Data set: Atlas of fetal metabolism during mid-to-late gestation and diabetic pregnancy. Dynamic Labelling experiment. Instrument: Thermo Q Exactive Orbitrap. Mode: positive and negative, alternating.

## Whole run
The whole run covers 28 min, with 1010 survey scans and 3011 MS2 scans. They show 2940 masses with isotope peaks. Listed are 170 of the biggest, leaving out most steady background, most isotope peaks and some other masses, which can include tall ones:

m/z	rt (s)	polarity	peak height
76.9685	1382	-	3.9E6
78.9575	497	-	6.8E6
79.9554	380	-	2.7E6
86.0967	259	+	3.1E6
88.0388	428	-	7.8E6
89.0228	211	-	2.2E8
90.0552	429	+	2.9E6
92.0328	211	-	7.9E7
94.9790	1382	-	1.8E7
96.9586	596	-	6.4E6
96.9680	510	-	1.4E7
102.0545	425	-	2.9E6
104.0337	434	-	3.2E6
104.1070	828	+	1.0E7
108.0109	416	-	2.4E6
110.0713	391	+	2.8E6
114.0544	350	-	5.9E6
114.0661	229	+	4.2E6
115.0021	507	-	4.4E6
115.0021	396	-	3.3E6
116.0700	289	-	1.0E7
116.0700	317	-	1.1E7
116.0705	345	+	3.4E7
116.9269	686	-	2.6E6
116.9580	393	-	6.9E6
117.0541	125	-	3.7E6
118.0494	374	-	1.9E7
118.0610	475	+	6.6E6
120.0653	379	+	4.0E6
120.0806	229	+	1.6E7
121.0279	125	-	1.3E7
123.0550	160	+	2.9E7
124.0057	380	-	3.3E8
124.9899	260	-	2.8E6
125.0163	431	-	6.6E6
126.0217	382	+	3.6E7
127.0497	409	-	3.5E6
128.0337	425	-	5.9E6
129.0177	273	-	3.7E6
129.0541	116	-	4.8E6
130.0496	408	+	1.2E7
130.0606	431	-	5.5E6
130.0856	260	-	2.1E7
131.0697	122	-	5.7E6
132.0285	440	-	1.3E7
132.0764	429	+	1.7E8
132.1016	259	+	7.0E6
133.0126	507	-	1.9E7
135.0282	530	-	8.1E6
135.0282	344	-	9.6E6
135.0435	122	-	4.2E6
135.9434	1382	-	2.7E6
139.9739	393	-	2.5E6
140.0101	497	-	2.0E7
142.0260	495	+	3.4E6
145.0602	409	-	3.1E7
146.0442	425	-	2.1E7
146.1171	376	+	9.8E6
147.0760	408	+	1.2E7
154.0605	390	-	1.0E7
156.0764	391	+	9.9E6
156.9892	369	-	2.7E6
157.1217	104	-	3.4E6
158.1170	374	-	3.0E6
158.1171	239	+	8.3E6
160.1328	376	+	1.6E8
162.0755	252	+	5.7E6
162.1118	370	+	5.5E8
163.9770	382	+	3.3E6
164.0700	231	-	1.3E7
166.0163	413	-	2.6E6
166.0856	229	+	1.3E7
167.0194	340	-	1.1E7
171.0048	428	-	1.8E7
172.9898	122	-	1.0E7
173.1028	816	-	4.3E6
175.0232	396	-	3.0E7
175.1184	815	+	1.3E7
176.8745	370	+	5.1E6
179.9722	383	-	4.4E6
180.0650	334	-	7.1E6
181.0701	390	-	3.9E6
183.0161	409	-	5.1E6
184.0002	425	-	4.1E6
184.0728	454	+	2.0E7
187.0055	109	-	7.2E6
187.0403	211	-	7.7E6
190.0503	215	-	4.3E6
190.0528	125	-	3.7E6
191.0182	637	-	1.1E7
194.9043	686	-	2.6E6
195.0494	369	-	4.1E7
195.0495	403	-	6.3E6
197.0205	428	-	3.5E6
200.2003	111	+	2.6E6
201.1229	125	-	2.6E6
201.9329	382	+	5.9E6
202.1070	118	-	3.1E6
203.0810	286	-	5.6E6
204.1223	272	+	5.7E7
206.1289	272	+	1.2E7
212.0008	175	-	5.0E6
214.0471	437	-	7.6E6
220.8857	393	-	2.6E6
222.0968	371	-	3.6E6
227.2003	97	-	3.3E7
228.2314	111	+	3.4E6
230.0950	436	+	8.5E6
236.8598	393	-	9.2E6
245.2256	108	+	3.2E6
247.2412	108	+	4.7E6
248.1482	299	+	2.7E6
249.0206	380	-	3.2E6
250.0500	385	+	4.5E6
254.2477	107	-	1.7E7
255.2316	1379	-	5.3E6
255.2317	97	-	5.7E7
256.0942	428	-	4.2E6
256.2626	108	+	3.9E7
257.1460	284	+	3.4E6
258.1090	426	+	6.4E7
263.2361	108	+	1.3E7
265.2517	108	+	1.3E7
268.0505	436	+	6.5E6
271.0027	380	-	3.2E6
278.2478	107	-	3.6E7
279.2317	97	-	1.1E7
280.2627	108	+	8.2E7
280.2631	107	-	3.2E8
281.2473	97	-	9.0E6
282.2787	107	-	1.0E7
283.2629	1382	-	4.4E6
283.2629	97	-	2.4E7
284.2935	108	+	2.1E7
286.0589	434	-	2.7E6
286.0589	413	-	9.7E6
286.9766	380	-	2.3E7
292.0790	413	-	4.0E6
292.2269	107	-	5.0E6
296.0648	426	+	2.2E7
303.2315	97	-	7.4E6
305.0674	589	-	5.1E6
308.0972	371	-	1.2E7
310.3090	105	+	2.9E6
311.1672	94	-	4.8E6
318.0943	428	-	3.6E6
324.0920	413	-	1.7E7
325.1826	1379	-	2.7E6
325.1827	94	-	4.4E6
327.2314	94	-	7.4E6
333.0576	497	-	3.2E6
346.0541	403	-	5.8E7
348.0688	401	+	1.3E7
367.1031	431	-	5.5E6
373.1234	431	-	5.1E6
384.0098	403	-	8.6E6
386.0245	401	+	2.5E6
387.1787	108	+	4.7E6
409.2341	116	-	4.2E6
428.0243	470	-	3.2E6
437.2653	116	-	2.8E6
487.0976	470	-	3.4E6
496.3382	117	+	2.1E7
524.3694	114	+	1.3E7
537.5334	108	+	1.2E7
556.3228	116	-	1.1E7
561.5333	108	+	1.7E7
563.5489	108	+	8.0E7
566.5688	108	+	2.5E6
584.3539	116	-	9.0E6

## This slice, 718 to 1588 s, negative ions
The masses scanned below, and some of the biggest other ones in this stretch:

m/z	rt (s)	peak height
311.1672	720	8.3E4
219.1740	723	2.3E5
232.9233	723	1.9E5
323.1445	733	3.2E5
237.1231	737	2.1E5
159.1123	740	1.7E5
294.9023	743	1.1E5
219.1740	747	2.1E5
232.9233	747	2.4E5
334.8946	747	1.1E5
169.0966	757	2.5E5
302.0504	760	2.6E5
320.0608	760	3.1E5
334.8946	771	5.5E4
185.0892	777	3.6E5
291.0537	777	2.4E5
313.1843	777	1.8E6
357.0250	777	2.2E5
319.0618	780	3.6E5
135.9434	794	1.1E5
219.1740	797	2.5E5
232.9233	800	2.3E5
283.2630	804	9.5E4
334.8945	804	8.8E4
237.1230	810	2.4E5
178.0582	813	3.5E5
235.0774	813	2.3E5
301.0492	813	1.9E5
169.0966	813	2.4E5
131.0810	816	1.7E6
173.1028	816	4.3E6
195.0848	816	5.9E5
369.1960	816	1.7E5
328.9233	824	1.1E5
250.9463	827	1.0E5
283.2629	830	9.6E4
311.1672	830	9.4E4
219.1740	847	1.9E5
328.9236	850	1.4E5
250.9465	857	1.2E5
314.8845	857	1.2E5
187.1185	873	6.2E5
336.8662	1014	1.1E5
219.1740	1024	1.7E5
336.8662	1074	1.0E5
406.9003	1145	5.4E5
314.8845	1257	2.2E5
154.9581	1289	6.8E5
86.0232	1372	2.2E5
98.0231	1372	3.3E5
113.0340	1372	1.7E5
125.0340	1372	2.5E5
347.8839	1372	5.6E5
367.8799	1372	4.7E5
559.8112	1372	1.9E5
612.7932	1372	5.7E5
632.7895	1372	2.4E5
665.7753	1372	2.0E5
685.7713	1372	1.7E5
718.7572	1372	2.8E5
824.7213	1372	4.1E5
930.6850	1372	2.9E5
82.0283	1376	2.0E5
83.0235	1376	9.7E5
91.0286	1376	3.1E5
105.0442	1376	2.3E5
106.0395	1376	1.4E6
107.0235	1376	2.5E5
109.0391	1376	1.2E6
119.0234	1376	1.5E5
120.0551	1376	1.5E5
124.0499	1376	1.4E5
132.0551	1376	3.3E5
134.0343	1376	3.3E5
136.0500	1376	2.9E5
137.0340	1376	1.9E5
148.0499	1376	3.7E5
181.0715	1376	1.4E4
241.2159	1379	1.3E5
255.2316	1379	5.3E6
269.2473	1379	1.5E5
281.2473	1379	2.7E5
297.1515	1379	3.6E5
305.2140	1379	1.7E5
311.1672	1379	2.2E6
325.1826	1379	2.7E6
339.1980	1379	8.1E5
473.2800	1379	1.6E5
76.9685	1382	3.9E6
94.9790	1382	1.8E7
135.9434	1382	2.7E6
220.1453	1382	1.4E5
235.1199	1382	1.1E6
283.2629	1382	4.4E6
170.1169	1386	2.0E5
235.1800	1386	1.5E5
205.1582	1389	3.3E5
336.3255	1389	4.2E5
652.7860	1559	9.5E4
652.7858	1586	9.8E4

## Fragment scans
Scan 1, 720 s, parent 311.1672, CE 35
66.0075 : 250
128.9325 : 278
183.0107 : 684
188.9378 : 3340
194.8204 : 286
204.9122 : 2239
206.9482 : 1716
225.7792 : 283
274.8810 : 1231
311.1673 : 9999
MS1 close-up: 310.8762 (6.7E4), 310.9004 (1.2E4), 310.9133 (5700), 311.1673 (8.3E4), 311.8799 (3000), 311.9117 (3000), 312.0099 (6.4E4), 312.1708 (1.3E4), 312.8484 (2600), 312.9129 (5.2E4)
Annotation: Ion C17H27O3S-, likely [M-H]- of C17H28O3S; structure open. The spectrum may be mixed.

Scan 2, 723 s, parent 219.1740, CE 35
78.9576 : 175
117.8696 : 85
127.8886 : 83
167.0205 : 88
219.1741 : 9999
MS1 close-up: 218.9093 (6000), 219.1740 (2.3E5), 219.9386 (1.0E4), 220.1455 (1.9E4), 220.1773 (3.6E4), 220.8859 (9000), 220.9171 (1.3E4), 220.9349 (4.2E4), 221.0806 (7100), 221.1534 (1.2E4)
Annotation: Tentative composition C15H23O-.

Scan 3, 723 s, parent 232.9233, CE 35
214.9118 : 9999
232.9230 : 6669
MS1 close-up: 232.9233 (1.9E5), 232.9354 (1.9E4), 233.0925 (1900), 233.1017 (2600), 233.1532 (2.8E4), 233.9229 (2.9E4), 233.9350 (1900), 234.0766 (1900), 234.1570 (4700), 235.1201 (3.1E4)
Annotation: Reads as inorganic or metal-containing ion. This scan alone may not settle the call.

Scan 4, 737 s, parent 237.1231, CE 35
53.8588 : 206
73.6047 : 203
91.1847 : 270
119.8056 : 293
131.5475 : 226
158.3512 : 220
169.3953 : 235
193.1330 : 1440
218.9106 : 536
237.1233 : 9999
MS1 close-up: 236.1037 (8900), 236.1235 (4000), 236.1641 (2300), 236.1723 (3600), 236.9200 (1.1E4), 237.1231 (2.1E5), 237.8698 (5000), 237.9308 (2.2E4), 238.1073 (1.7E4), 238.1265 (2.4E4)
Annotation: Tentative composition C12H17N2O3-. This scan alone may not settle the call.

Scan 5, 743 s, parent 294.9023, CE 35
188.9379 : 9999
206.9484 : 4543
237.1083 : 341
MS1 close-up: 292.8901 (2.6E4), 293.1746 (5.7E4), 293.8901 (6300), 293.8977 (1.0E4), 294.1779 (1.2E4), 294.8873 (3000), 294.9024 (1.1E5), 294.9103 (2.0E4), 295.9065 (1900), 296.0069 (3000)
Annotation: Reads as inorganic or metal-containing ion.

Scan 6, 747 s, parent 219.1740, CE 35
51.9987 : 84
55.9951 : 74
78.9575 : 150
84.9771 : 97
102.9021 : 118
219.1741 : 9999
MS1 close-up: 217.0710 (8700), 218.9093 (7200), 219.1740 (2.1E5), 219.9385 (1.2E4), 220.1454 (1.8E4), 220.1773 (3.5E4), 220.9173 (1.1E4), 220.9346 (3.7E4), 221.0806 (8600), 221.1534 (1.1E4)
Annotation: Tentative composition C15H23O-.

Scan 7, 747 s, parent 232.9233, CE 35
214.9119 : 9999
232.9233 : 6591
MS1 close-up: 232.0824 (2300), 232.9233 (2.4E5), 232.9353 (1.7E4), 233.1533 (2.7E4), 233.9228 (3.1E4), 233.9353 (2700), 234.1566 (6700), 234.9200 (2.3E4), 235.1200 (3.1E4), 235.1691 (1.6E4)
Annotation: Reads as inorganic or metal-containing ion.

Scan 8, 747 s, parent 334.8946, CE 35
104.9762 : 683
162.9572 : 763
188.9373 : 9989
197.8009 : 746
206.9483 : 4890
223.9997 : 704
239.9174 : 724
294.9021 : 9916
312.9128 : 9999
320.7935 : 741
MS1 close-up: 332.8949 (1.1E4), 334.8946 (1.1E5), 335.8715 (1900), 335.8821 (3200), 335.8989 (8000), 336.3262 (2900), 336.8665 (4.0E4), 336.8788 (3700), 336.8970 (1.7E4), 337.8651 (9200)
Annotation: Reads as inorganic or metal-containing ion.

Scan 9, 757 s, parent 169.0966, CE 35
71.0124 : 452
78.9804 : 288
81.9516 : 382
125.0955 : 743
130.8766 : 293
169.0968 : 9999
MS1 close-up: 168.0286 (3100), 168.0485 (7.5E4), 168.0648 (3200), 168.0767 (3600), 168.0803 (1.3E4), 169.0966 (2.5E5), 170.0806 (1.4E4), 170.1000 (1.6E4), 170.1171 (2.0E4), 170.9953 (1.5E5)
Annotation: Tentative composition C8H13N2O2-. This spectrum alone may not be enough to confirm it.

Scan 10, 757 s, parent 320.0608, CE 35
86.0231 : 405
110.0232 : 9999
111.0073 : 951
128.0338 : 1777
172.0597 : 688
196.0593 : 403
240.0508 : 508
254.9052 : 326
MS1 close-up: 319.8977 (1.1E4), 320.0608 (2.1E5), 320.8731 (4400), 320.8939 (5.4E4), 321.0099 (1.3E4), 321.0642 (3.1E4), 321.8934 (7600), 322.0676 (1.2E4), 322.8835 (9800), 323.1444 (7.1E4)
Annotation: Ion formula C11H14NO10-; adduct and structure open. Another ion of the same compound would help confirm this.

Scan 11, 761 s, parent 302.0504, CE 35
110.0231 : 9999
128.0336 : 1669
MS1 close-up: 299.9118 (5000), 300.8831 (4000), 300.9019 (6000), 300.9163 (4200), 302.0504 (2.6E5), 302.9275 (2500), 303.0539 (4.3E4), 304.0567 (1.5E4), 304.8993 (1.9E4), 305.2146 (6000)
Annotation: Ion formula C11H12NO9-; adduct and structure open. Another ion of the same compound would help confirm this.

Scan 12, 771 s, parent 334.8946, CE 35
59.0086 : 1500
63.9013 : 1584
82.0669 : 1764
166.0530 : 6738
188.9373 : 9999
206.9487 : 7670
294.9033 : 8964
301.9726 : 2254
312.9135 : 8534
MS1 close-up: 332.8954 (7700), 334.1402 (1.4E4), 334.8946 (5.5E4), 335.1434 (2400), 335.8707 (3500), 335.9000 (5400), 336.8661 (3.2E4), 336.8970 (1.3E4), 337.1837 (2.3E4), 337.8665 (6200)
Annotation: Reads as inorganic or metal-containing ion.

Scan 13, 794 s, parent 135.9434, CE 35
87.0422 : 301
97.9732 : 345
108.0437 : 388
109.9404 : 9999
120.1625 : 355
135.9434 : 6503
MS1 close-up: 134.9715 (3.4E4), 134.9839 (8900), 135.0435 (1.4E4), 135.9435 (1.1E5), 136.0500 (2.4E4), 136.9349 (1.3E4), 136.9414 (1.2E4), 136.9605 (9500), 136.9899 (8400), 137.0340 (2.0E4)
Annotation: Reads as inorganic or metal-containing ion.

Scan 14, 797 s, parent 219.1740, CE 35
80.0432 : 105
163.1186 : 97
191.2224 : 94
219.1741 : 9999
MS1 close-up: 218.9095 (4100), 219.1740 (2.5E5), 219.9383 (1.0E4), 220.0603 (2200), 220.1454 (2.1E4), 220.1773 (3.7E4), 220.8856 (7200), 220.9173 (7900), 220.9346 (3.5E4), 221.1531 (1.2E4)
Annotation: Tentative composition C15H23O-.

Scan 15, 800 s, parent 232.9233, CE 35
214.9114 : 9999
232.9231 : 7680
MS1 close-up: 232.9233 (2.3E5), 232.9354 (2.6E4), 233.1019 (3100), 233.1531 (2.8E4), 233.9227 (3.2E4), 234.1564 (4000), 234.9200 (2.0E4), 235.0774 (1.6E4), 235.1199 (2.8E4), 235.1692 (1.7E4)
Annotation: Reads as inorganic or metal-containing ion.

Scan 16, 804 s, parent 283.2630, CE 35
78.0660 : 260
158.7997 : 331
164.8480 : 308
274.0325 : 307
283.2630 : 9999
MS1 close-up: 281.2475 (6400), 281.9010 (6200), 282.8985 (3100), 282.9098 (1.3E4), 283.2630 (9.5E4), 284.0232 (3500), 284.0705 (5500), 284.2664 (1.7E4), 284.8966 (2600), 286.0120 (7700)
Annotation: Ion formula C18H35O2-; adduct and structure open.

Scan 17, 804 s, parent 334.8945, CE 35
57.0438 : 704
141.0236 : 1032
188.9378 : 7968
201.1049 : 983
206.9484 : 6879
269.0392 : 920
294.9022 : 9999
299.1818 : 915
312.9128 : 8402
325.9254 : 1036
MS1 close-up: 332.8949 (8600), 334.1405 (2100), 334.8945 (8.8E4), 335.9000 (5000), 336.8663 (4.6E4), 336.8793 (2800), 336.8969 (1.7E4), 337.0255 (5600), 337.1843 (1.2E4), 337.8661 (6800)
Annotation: Reads as inorganic or metal-containing ion.

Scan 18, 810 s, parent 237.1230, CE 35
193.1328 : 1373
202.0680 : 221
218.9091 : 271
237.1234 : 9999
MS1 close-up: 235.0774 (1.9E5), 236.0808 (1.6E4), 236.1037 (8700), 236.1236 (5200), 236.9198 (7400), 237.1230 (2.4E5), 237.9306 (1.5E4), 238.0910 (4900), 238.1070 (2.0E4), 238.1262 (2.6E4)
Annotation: Tentative composition C12H17N2O3-. This scan alone may not settle the call.

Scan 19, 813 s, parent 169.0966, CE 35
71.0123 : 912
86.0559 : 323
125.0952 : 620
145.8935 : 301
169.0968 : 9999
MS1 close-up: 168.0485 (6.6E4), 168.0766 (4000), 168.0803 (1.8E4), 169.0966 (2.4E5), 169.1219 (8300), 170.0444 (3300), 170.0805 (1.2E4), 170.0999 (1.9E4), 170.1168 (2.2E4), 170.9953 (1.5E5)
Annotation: Ion formula C8H13N2O2-; adduct and structure open. This scan alone may not settle the call.

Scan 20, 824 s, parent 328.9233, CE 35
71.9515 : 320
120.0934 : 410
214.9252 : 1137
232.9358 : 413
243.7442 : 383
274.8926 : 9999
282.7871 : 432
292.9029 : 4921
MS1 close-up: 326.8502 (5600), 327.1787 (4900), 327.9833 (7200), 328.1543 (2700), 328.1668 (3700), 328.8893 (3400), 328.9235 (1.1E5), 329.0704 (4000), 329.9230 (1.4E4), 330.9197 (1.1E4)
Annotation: Reads as inorganic or metal-containing ion.

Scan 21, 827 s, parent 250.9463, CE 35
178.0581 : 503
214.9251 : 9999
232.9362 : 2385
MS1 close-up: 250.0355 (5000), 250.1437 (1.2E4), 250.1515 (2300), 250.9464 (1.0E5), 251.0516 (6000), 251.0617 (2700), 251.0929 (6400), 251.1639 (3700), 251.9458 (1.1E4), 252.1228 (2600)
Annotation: Reads as inorganic or metal-containing ion. This scan alone may not settle the call.

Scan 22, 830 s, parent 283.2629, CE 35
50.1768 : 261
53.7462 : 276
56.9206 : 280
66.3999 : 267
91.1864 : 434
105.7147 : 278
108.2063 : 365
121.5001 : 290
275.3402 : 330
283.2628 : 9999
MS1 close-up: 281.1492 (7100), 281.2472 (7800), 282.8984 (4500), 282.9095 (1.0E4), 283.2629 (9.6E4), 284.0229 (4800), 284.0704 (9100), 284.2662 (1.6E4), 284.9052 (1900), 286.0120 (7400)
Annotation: Tentative composition C18H35O2-. This scan alone may not settle the call.

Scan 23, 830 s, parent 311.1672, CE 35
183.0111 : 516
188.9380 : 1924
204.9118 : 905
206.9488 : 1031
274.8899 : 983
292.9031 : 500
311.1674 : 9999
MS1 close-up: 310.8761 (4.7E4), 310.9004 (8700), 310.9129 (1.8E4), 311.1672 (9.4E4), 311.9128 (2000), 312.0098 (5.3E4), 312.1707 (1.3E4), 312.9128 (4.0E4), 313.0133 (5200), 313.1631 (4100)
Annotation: Ion C17H27O3S-, likely [M-H]- of C17H28O3S; structure open.

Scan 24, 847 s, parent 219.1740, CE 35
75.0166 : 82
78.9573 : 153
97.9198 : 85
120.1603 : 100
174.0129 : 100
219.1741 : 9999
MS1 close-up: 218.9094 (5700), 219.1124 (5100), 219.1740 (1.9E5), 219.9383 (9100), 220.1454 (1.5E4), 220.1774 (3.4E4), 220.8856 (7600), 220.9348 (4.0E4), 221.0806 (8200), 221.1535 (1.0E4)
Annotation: Tentative composition C15H23O-.

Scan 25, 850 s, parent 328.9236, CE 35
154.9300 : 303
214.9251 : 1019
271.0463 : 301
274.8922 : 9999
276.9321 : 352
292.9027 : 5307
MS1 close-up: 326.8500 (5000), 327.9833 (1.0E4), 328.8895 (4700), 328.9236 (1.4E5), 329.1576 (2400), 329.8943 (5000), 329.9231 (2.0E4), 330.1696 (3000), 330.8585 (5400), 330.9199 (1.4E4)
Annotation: Reads as inorganic or metal-containing ion.

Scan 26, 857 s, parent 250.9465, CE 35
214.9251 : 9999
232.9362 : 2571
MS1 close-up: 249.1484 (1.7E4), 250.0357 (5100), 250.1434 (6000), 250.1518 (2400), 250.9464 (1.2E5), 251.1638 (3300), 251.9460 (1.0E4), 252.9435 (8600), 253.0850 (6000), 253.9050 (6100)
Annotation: Reads as inorganic or metal-containing ion. This scan alone may not settle the call.

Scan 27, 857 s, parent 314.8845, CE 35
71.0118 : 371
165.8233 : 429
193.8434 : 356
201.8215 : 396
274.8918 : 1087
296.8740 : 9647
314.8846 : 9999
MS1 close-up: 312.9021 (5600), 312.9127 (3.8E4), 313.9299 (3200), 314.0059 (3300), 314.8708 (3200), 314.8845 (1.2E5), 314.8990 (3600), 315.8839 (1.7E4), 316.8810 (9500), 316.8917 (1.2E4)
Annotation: Reads as inorganic or metal-containing ion.

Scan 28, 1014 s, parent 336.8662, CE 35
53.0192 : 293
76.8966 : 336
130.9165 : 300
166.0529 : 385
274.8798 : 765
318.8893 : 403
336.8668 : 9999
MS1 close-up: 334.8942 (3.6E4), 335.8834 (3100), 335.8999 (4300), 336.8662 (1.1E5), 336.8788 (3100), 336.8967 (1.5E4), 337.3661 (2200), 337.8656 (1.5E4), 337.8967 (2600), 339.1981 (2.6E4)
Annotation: Reads as inorganic or metal-containing ion.

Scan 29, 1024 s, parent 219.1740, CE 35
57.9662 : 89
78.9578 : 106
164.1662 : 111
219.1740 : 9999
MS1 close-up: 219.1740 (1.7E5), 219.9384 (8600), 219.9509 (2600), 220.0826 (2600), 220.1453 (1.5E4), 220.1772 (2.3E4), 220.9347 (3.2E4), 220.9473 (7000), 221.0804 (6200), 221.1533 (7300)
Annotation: Tentative composition C15H23O-. This scan alone may not settle the call.

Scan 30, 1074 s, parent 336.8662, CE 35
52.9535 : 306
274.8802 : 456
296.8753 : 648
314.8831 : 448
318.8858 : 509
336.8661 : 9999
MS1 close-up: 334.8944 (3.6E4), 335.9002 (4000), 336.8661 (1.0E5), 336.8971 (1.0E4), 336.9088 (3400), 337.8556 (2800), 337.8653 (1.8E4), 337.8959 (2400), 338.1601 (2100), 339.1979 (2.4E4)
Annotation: Reads as inorganic or metal-containing ion.

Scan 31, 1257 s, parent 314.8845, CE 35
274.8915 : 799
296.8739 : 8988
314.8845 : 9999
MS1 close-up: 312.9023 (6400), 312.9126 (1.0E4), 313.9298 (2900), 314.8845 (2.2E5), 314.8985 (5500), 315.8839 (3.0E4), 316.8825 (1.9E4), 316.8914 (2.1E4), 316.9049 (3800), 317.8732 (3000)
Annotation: Reads as inorganic or metal-containing ion.

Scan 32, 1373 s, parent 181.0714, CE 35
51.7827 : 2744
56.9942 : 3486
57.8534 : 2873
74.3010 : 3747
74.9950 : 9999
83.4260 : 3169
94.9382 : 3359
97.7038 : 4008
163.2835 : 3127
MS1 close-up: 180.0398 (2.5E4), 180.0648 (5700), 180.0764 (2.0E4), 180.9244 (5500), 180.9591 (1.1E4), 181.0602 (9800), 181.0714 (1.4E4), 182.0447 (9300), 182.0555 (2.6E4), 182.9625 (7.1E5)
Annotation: Tentative composition C6H13O6-. Some main peaks are unassigned, so the spectrum may be mixed. The spectrum may be mixed.

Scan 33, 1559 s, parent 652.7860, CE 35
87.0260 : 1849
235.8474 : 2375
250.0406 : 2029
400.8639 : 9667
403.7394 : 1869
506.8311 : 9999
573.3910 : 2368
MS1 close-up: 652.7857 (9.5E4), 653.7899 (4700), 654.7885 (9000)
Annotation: Reads as inorganic or metal-containing ion.

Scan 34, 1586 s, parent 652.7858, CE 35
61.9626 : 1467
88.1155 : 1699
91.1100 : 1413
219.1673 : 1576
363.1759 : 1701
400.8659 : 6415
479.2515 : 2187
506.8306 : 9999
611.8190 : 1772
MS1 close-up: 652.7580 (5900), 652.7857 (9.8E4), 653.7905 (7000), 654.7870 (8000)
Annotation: Reads as inorganic or metal-containing ion. This scan alone may not settle the call.

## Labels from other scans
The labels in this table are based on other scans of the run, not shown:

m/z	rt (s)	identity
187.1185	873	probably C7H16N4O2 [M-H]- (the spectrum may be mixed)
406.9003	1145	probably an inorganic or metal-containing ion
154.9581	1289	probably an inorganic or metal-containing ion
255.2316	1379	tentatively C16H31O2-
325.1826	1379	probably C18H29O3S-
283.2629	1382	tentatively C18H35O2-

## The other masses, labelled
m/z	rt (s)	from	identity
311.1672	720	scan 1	probably C17H28O3S [M-H]- (the spectrum may be mixed)
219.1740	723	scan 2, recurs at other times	tentatively C15H23O- (perhaps background, or a peak's tail)
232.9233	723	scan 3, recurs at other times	probably an inorganic or metal-containing ion (perhaps background, or a peak's tail)
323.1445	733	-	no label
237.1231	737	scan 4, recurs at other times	tentatively C12H17N2O3- (perhaps background, or a peak's tail)
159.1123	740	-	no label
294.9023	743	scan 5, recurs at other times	probably an inorganic or metal-containing ion (perhaps background, or a peak's tail)
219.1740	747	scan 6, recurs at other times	tentatively C15H23O- (perhaps background, or a peak's tail)
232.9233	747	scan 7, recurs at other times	probably an inorganic or metal-containing ion (perhaps background, or a peak's tail)
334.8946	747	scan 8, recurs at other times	probably an inorganic or metal-containing ion (perhaps background, or a peak's tail)
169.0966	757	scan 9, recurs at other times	tentatively C8H13N2O2- (perhaps background, or a peak's tail)
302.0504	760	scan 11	probably C11H12NO9-
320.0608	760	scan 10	probably C11H14NO10-
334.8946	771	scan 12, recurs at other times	probably an inorganic or metal-containing ion (perhaps background, or a peak's tail)
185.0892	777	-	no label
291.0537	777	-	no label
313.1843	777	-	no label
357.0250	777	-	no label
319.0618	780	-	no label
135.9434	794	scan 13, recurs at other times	probably an inorganic or metal-containing ion (perhaps background, or a peak's tail)
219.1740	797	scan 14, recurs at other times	tentatively C15H23O- (perhaps background, or a peak's tail)
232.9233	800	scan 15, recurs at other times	probably an inorganic or metal-containing ion (perhaps background, or a peak's tail)
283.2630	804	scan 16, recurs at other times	probably C18H35O2- (perhaps background, or a peak's tail)
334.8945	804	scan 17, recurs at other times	probably an inorganic or metal-containing ion (perhaps background, or a peak's tail)
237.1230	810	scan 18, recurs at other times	tentatively C12H17N2O3- (perhaps background, or a peak's tail)
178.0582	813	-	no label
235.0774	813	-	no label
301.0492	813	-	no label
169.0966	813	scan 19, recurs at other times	probably C8H13N2O2- (perhaps background, or a peak's tail)
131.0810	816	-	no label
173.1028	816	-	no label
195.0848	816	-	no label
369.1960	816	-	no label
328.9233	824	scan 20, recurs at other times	probably an inorganic or metal-containing ion (perhaps background, or a peak's tail)
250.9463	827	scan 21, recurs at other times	probably an inorganic or metal-containing ion (perhaps background, or a peak's tail)
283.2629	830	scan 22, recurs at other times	tentatively C18H35O2- (perhaps background, or a peak's tail)
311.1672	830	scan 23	probably C17H28O3S [M-H]-
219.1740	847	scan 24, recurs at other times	tentatively C15H23O- (perhaps background, or a peak's tail)
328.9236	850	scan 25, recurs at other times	probably an inorganic or metal-containing ion (perhaps background, or a peak's tail)
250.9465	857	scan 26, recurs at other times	probably an inorganic or metal-containing ion (perhaps background, or a peak's tail)
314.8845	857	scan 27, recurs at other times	probably an inorganic or metal-containing ion (perhaps background, or a peak's tail)
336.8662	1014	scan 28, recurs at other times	probably an inorganic or metal-containing ion (perhaps background, or a peak's tail)
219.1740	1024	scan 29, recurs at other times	tentatively C15H23O- (perhaps background, or a peak's tail)
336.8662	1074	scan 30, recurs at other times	probably an inorganic or metal-containing ion (perhaps background, or a peak's tail)
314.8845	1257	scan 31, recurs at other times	probably an inorganic or metal-containing ion (perhaps background, or a peak's tail)
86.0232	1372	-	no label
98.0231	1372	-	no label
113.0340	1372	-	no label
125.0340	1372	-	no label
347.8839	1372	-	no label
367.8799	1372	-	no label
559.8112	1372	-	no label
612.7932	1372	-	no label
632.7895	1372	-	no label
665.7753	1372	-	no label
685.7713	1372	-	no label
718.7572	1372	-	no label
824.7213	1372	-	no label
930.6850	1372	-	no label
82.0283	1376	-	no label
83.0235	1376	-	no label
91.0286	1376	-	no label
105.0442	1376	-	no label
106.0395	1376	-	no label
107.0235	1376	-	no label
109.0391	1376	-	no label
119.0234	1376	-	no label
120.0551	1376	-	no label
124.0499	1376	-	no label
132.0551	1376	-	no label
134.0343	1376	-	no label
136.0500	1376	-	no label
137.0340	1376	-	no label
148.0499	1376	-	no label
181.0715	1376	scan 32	tentatively C6H13O6- (the spectrum may be mixed)
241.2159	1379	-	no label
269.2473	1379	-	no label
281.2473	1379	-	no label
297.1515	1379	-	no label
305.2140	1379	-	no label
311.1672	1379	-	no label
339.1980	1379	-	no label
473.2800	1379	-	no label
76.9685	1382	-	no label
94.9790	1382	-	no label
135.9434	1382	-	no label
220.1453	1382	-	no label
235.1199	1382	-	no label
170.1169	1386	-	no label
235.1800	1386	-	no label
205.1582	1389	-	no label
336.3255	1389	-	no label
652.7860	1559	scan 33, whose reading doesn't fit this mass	no label
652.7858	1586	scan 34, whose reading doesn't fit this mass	no label